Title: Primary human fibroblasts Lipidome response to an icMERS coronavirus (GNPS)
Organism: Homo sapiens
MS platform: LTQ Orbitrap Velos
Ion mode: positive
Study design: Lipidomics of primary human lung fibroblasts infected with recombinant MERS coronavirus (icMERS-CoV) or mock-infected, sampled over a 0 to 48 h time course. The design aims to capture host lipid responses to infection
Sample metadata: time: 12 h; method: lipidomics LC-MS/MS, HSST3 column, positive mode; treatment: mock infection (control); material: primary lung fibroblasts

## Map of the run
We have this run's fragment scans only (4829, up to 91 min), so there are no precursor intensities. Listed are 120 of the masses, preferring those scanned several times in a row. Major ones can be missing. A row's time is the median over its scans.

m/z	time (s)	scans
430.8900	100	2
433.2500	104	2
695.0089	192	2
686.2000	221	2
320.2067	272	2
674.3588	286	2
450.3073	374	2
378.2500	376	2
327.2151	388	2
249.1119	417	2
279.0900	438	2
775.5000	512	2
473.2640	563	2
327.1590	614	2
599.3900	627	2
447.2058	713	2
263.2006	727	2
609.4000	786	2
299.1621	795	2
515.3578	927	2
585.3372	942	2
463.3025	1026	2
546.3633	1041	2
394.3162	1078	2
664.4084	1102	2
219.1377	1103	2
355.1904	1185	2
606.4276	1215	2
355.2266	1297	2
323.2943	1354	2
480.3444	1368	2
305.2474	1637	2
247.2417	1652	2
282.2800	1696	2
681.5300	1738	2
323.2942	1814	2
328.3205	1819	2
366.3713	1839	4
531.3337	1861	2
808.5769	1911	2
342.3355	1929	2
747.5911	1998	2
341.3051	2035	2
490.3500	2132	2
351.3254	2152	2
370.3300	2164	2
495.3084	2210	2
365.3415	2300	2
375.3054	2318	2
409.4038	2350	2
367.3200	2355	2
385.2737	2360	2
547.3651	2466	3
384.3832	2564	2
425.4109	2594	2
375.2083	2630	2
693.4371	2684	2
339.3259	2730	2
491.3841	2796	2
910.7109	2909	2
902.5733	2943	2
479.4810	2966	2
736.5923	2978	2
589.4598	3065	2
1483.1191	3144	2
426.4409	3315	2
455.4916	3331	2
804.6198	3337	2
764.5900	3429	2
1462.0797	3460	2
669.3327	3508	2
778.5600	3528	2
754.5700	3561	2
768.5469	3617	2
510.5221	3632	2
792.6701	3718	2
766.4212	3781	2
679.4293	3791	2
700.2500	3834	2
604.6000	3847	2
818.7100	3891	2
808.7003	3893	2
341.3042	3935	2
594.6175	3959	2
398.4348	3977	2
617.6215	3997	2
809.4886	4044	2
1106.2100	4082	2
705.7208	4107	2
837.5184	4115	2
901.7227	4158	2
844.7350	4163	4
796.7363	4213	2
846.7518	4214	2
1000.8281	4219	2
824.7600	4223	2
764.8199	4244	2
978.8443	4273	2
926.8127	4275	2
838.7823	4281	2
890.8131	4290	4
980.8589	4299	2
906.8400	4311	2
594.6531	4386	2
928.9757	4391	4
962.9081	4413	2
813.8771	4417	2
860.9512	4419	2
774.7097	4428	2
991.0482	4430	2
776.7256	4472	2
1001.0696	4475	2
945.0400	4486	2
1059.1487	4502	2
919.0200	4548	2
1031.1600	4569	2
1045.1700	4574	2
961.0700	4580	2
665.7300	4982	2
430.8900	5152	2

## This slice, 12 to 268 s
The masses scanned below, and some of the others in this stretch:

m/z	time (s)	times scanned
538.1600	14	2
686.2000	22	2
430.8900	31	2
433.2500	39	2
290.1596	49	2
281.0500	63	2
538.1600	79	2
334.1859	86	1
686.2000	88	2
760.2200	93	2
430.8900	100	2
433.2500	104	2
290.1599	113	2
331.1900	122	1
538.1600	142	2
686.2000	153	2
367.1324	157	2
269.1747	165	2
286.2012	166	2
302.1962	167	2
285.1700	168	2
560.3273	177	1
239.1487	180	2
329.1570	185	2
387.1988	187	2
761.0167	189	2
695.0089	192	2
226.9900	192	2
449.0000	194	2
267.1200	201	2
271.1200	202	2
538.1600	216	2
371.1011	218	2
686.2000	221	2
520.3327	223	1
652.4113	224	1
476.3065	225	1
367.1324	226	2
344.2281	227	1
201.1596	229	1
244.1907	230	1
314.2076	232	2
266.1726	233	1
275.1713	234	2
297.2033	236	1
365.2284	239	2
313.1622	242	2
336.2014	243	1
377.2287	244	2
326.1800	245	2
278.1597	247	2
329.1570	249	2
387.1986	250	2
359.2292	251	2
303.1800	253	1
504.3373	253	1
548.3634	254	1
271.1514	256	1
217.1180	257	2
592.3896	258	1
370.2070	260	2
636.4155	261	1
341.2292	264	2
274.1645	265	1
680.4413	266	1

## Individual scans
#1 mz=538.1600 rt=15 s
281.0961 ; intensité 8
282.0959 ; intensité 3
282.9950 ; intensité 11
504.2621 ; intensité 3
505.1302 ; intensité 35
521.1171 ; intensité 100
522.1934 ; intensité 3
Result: Candidate ion formulas, none certain: C25H27F3N3O5S+, score 0.56. Top candidate: [M+H]+ of C25H26F3N3O5S. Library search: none.

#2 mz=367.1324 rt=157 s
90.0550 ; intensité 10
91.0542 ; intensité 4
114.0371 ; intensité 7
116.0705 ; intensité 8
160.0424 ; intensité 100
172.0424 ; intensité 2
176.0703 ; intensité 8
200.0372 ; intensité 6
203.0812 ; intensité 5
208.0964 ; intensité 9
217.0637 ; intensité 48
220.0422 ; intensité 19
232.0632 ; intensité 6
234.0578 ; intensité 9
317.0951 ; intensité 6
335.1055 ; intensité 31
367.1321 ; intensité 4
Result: Likely formula C17H22N2O5S ([M+H]+, ion C17H23N2O5S+). Estimated probability 0.98. Class: Carboxylic acids and derivatives.
Structure candidates for C17H22N2O5S [M+H]+, most likely first:
  COC(=O)C(NC(=O)Cc1ccccc1)C1NC(C(=O)O)C(C)(C)S1 (0.62)
  not listed (0.38)
Fragment ions:
  90.0550 = C3H8NO2+
  114.0371 = C5H8NS+
  116.0705 = C5H10NO2+
  160.0424 = C6H10NO2S+
  176.0703 = C10H10NO2+
  200.0372 = C8H10NO3S+
  203.0812 = C11H11N2O2+
  208.0964 = C11H14NO3+
  220.0422 = C11H10NO2S+
  232.0632 = C9H14NO4S+
  234.0578 = C12H12NO2S+
  317.0951 = C16H17N2O3S+
  335.1055 = C16H19N2O4S+ (CH4O lost)
  367.1321 = precursor

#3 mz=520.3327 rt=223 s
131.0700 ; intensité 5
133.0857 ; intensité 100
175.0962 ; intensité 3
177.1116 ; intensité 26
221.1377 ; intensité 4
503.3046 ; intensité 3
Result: [M+NH4]+ of C22H46O12, probably undecaethylene glycol, OCCOCCOCCOCCOCCOCCOCCOCCOCCOCCOCCO. Estimated probability 0.87. Class: Organooxygen compounds.
Structure candidates for C22H46O12 [M+NH4]+, most likely first:
  undecaethylene glycol, OCCOCCOCCOCCOCCOCCOCCOCCOCCOCCOCCO (0.87)
  not listed (0.13)
Fragment ions:
  131.0700 = C6H11O3+
  133.0857 = C6H13O3+
  177.1116 = C8H17O4+

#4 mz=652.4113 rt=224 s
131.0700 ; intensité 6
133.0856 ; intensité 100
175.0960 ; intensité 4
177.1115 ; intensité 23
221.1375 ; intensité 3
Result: [M+NH4]+ of C28H58O15, probably HO-PEG14-OH, OCCOCCOCCOCCOCCOCCOCCOCCOCCOCCOCCOCCOCCOCCO. Estimated probability 0.82. Class: Organooxygen compounds.
Structure candidates for C28H58O15 [M+NH4]+, most likely first:
  HO-PEG14-OH, OCCOCCOCCOCCOCCOCCOCCOCCOCCOCCOCCOCCOCCOCCO (0.82)
  not listed (0.18)
Fragment ions:
  131.0700 = C6H11O3+
  133.0856 = C6H13O3+
  175.0960 = C8H15O4+
  177.1115 = C8H17O4+

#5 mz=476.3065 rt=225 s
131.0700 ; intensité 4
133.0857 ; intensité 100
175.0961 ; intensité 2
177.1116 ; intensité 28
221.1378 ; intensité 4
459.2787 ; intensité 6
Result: [M+NH4]+ of C20H42O11, probably decaethylene glycol, OCCOCCOCCOCCOCCOCCOCCOCCOCCOCCO. Estimated probability 0.87. Class: Organooxygen compounds.
Structure candidates for C20H42O11 [M+NH4]+, most likely first:
  decaethylene glycol, OCCOCCOCCOCCOCCOCCOCCOCCOCCOCCO (0.87)
  not listed (0.13)
Fragment ions:
  133.0857 = C6H13O3+
  177.1116 = C8H17O4+
  221.1378 = C10H21O5+
  459.2787 = C20H43O11+ (NH3 lost)

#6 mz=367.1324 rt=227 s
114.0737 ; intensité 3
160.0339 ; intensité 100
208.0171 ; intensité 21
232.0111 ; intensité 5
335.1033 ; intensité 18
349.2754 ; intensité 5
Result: [M+H]+ of C17H22N2O5S; best candidate, uncertain: COC(=O)C(NC(=O)Cc1ccccc1)C1NC(C(=O)O)C(C)(C)S1. This scan alone may not settle the call. Estimated probability 0.67.
Structure candidates for C17H22N2O5S [M+H]+, most likely first:
  COC(=O)C(NC(=O)Cc1ccccc1)C1NC(C(=O)O)C(C)(C)S1 (0.67)
  not listed (0.33)
Fragment ions:
  335.1033 = C16H19N2O4S+ (CH4O lost)

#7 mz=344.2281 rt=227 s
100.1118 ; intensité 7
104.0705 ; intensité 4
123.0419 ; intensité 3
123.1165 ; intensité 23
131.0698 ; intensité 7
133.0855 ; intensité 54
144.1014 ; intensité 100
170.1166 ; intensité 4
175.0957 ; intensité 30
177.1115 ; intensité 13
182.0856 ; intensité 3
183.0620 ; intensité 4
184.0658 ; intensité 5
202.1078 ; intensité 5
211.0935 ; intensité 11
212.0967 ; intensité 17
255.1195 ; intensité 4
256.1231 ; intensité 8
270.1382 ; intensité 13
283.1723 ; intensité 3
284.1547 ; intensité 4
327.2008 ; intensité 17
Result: The ion is C14H34NO8+. Estimated probability 0.92. Class: Organooxygen compounds. This scan alone may not settle the call.
Fragment ions:
  123.1165 = C9H15+
  131.0698 = C6H11O3+
  133.0855 = C6H13O3+
  170.1166 = C9H16NO2+
  175.0957 = C8H15O4+
  177.1115 = C8H17O4+
  327.2008 = C14H31O8+ (NH3 lost)

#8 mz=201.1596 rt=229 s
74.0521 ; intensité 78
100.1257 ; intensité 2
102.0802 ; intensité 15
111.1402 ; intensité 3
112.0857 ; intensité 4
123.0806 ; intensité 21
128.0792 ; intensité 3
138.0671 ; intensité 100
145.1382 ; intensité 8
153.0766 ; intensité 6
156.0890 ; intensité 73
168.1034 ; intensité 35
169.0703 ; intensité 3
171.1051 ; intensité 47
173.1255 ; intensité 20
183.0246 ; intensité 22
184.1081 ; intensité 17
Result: Best ion formula, uncertain: C10H21N2O2+. This scan alone may not settle the call. Much of the strong signal is not assigned to this ion.

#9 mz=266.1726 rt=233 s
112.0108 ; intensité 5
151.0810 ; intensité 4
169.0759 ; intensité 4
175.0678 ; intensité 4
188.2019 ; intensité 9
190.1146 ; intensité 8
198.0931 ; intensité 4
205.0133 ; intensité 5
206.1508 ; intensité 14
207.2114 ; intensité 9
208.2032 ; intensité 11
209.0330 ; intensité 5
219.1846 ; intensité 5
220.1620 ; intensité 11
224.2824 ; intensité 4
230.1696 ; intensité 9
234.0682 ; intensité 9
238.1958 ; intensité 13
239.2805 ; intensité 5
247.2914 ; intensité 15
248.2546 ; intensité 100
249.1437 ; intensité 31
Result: The ion is C13H25NNaO3+. Another ion of the same compound would help confirm this.

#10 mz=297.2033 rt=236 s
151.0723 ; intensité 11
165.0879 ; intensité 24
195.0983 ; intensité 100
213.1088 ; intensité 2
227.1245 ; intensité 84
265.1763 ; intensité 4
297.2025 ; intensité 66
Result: Candidate ion formulas, none certain: C15H30NaO4+, score 0.10. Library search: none.

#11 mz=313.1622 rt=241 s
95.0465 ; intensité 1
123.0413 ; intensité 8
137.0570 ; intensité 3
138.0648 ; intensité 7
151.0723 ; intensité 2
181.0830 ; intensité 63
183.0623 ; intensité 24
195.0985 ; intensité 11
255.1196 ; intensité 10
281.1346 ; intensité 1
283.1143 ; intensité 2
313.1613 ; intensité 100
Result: Likely formula C14H26O6 ([M+Na]+, ion C14H26NaO6+). Estimated probability 0.88.
Fragment ions:
  123.0413 = C5H8NaO2+
  137.0570 = C6H10NaO2+
  181.0830 = C8H14NaO3+
  183.0623 = C7H12NaO4+
  195.0985 = C9H16NaO3+
  255.1196 = C11H20NaO5+ (C3H6O lost)
  313.1613 = precursor

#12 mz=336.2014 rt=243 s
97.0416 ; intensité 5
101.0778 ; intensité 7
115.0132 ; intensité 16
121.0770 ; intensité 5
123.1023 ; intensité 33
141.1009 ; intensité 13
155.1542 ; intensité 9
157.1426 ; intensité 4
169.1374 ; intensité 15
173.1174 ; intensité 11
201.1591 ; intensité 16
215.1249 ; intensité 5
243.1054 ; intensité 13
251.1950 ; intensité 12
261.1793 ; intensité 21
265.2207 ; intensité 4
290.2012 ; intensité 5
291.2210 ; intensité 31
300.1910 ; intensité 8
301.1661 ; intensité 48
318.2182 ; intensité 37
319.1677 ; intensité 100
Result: Mass differences fit H2O + NH3 to 301.1661. By mass alone: 155.1542 C9H19N2+. Formula: undetermined. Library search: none.

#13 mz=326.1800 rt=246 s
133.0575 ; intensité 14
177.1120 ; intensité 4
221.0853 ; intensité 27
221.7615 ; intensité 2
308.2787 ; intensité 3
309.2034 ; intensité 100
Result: The ion is C13H28NO8+. This scan alone may not settle the call. Much of the strong signal is not assigned to this ion.

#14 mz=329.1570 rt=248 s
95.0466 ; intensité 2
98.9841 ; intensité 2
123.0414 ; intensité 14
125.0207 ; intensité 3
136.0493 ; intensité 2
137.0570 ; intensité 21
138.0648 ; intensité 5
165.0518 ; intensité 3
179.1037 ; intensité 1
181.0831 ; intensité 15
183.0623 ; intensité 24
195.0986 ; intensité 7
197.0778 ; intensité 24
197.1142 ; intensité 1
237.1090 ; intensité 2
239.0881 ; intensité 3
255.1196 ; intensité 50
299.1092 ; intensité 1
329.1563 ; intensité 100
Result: Candidate ion formulas, none certain: C14H26NaO7+, score 0.11. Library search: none.

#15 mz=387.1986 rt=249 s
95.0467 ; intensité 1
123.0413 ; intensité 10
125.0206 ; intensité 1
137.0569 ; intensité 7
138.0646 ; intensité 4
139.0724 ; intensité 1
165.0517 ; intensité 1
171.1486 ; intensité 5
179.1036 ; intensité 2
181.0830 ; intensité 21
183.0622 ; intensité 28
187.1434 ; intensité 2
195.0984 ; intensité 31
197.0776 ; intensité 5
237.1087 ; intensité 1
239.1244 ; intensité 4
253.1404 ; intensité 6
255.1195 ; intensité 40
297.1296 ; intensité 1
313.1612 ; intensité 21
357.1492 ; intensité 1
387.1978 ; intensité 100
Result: Likely formula C17H32O8 ([M+Na]+, ion C17H32NaO8+). Estimated probability 0.86.
Fragment ions:
  123.0413 = C5H8NaO2+
  137.0569 = C6H10NaO2+
  179.1036 = C9H16NaO2+
  181.0830 = C8H14NaO3+
  183.0622 = C7H12NaO4+
  195.0984 = C9H16NaO3+
  197.0776 = C8H14NaO4+
  239.1244 = C11H20NaO4+
  253.1404 = C12H22NaO4+
  255.1195 = C11H20NaO5+
  387.1978 = precursor

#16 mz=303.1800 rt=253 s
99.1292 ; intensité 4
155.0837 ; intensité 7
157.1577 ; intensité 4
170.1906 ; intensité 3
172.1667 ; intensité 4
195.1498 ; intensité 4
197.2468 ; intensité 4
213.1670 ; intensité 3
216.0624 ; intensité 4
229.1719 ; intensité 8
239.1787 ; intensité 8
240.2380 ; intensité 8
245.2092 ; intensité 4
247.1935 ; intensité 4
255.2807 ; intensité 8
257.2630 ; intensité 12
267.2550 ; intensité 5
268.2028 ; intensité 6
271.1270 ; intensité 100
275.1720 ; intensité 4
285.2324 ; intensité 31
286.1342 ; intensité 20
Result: Best ion formula, uncertain: C15H27O6+. Another ion of the same compound would help confirm this. Much of the strong signal is not assigned to this ion.

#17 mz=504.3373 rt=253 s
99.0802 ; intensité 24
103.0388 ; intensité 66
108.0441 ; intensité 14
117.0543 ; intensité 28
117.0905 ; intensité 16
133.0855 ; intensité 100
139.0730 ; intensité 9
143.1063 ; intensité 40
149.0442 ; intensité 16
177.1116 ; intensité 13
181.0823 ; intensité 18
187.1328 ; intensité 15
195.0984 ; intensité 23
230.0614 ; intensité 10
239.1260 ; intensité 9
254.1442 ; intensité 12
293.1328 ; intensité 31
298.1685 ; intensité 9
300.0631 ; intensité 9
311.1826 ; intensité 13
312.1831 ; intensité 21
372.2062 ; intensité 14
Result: Likely formula C22H46O11 ([M+NH4]+, ion C22H50NO11+). Estimated probability 0.77. Class: Organooxygen compounds. This scan alone may not settle the call.
Structure candidates for C22H46O11 [M+NH4]+, most likely first:
  OCCOCCOCCOCCOCCCCOCCOCCOCCOCCOCCO (0.04)
  CCOCCOCCOCCOCCOCCOCCOCCOCCOCCOCCO (0.04)
  CCCCOC(O)COCCOCCOCCOCCOCCOCCOCCOCCO (0.03)
  not listed (0.89)
Fragment ions:
  99.0802 = C6H11O+
  103.0388 = C4H7O3+
  117.0543 = C5H9O3+
  117.0905 = C6H13O2+
  133.0855 = C6H13O3+
  143.1063 = C8H15O2+
  149.0442 = C5H9O5+
  177.1116 = C8H17O4+
  187.1328 = C10H19O3+
  239.1260 = C13H19O4+

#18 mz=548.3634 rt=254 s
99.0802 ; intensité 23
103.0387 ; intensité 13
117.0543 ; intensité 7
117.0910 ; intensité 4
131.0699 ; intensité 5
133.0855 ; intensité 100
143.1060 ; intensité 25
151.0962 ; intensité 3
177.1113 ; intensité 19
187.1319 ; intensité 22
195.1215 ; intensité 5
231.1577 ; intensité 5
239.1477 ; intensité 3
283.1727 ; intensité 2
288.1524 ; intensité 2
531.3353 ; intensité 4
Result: Likely formula C24H50O12 ([M+NH4]+, ion C24H54NO12+). Estimated probability 0.82. Class: Organooxygen compounds.
Fragment ions:
  99.0802 = C6H11O+
  103.0387 = C4H7O3+
  117.0543 = C5H9O3+
  131.0699 = C6H11O3+
  133.0855 = C6H13O3+
  143.1060 = C8H15O2+
  177.1113 = C8H17O4+
  187.1319 = C10H19O3+
  195.1215 = C8H19O5+
  231.1577 = C12H23O4+

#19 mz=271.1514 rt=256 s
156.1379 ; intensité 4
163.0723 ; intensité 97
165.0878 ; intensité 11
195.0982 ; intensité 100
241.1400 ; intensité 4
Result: Formula: undetermined. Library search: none.

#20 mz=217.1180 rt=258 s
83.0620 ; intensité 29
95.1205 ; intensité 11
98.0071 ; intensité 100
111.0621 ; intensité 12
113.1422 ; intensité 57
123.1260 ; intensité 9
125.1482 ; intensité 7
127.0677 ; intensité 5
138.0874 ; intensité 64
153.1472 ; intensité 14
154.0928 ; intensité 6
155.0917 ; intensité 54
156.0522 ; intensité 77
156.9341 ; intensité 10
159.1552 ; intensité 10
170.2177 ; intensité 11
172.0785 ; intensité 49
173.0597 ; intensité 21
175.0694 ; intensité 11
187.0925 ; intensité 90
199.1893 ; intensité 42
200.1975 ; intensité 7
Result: The ion is C9H17N2O4+. This scan alone may not settle the call. Much of the strong signal is not assigned to this ion.

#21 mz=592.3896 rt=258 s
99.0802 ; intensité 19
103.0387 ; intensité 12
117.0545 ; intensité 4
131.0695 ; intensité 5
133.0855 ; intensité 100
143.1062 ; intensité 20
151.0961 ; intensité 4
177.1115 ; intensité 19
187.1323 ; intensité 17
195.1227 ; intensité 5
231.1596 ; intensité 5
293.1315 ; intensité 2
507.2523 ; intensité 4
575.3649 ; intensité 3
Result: Best ion formula, uncertain: C26H58NO13+. Estimated probability 0.62.
Structure candidates for C26H54O13 [M+NH4]+, most likely first:
  OCCOCCOCCOCCOCCOCCCCOCCOCCOCCOCCOCCOCCO (0.15)
  not listed (0.85)
Fragment ions:
  99.0802 = C6H11O+
  103.0387 = C4H7O3+
  131.0695 = C6H11O3+
  133.0855 = C6H13O3+
  143.1062 = C8H15O2+
  151.0961 = C6H15O4+
  177.1115 = C8H17O4+
  187.1323 = C10H19O3+
  195.1227 = C8H19O5+
  231.1596 = C12H23O4+

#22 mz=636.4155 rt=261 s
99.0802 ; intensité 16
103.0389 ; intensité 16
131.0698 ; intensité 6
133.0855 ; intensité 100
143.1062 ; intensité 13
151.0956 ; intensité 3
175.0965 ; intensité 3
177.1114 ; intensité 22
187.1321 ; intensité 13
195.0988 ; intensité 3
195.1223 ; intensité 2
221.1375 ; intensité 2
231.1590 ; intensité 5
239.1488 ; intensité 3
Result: Best ion formula, uncertain: C28H62NO14+. Estimated probability 0.64.
Structure candidates for C28H58O14 [M+NH4]+, most likely first:
  OCCOCCOCCOCCOCCOCCOCCCCOCCOCCOCCOCCOCCOCCO (in silico) (0.08)
  OCCOCCOCCOCCOCCOCCCCOCCOCCOCCOCCOCCOCCOCCO (in silico) (0.03)
  not listed (0.89)
Fragment ions:
  99.0802 = C6H11O+
  103.0389 = C4H7O3+
  131.0698 = C6H11O3+
  133.0855 = C6H13O3+
  143.1062 = C8H15O2+
  177.1114 = C8H17O4+
  187.1321 = C10H19O3+
  231.1590 = C12H23O4+

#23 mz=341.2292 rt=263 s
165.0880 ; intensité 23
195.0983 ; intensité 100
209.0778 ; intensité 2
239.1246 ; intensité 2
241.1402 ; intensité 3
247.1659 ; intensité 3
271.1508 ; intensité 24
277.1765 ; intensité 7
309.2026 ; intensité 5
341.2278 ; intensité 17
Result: Candidate ion formulas, none certain: C17H34NaO5+, score 0.12. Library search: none.

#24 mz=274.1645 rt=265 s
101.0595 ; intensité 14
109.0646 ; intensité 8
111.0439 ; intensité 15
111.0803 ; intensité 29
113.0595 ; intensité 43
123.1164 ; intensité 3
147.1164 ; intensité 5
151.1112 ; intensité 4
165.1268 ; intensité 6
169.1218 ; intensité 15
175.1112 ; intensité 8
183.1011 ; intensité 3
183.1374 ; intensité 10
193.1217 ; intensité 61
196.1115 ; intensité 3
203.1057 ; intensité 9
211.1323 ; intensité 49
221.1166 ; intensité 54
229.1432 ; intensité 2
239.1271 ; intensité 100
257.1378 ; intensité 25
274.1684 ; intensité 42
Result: The ion is C13H24NO5+. Estimated probability 1.00.
Fragment ions:
  101.0595 = C5H9O2+
  109.0646 = C7H9O+
  111.0439 = C6H7O2+
  111.0803 = C7H11O+
  113.0595 = C6H9O2+
  147.1164 = C11H15+
  151.1112 = C10H15O+
  165.1268 = C11H17O+
  169.1218 = C10H17O2+
  175.1112 = C12H15O+
  183.1374 = C11H19O2+ (C2H5NO3 lost)
  193.1217 = C12H17O2+
  203.1057 = C13H15O2+
  211.1323 = C12H19O3+ (CH5NO2 lost)
  221.1166 = C13H17O3+ (2 H2O + NH3 lost)
  239.1271 = C13H19O4+ (H2O + NH3 lost)
  257.1378 = C13H21O5+ (NH3 lost)

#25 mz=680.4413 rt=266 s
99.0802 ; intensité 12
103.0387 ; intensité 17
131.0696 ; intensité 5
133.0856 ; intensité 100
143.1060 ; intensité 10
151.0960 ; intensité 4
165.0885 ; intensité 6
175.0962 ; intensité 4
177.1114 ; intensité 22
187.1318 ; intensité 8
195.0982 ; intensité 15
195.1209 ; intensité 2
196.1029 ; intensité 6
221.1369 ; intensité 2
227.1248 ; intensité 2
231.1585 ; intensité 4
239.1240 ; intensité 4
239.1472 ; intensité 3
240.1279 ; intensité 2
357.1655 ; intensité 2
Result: Best ion formula, uncertain: C30H66NO15+. Estimated probability 0.65.
Fragment ions:
  99.0802 = C6H11O+
  103.0387 = C4H7O3+
  131.0696 = C6H11O3+
  133.0856 = C6H13O3+
  143.1060 = C8H15O2+
  177.1114 = C8H17O4+
  187.1318 = C10H19O3+

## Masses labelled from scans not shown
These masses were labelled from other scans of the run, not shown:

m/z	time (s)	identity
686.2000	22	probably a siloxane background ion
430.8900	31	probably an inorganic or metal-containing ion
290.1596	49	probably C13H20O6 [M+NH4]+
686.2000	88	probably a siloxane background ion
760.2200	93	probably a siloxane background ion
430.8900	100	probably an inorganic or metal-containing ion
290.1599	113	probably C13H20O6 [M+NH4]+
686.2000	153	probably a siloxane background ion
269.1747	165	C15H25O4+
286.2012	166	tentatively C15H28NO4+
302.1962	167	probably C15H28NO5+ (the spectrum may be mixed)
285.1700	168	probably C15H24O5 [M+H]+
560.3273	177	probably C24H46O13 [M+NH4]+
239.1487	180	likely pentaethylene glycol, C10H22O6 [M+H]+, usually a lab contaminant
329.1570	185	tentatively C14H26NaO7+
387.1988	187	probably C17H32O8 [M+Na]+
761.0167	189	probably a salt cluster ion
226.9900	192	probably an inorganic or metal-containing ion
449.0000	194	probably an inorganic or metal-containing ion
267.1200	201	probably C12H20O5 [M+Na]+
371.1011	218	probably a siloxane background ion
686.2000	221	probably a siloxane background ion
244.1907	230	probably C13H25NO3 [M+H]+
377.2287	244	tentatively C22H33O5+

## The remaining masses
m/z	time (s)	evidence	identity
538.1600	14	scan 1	unassigned
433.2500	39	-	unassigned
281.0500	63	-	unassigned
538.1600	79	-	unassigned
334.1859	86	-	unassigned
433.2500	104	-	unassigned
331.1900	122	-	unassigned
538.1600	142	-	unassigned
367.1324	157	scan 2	probably C17H22N2O5S [M+H]+
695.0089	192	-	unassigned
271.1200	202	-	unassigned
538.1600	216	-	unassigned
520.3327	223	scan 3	likely undecaethylene glycol, C22H46O12 [M+NH4]+, usually a lab contaminant
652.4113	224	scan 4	likely HO-PEG14-OH, C28H58O15 [M+NH4]+, usually a lab contaminant
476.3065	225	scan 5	likely decaethylene glycol, C20H42O11 [M+NH4]+, usually a lab contaminant
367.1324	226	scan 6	tentatively COC(=O)C(NC(=O)Cc1ccccc1)C1NC(C(=O)O)C(C)(C)S1, C17H22N2O5S [M+H]+
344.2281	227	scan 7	probably C14H34NO8+
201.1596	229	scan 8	tentatively C10H21N2O2+ (the spectrum may be mixed)
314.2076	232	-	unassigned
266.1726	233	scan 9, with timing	probably [M+Na]+ of the molecule that gives 244.1907 (C13H25NO3)
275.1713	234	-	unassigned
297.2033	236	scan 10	unassigned
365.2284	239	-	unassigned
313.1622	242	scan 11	probably C14H26O6 [M+Na]+
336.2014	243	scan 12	unassigned
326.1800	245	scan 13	probably C13H28NO8+ (the spectrum may be mixed)
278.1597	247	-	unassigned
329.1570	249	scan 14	unassigned
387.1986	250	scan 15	probably C17H32O8 [M+Na]+
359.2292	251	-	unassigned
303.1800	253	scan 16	tentatively C15H27O6+ (the spectrum may be mixed)
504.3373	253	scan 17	probably C22H46O11 [M+NH4]+
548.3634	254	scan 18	probably C24H50O12 [M+NH4]+
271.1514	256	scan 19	unassigned
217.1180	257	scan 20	probably C9H17N2O4+ (the spectrum may be mixed)
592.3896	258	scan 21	tentatively C26H58NO13+
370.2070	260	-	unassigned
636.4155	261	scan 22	tentatively C28H62NO14+
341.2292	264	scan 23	unassigned
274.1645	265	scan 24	C13H24NO5+
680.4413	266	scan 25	tentatively C30H66NO15+

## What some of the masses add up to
- At 230 s, 2 masses probably come from one molecule, C13H25NO3: 244.1907 [M+H]+ and 266.1726 [M+Na]+.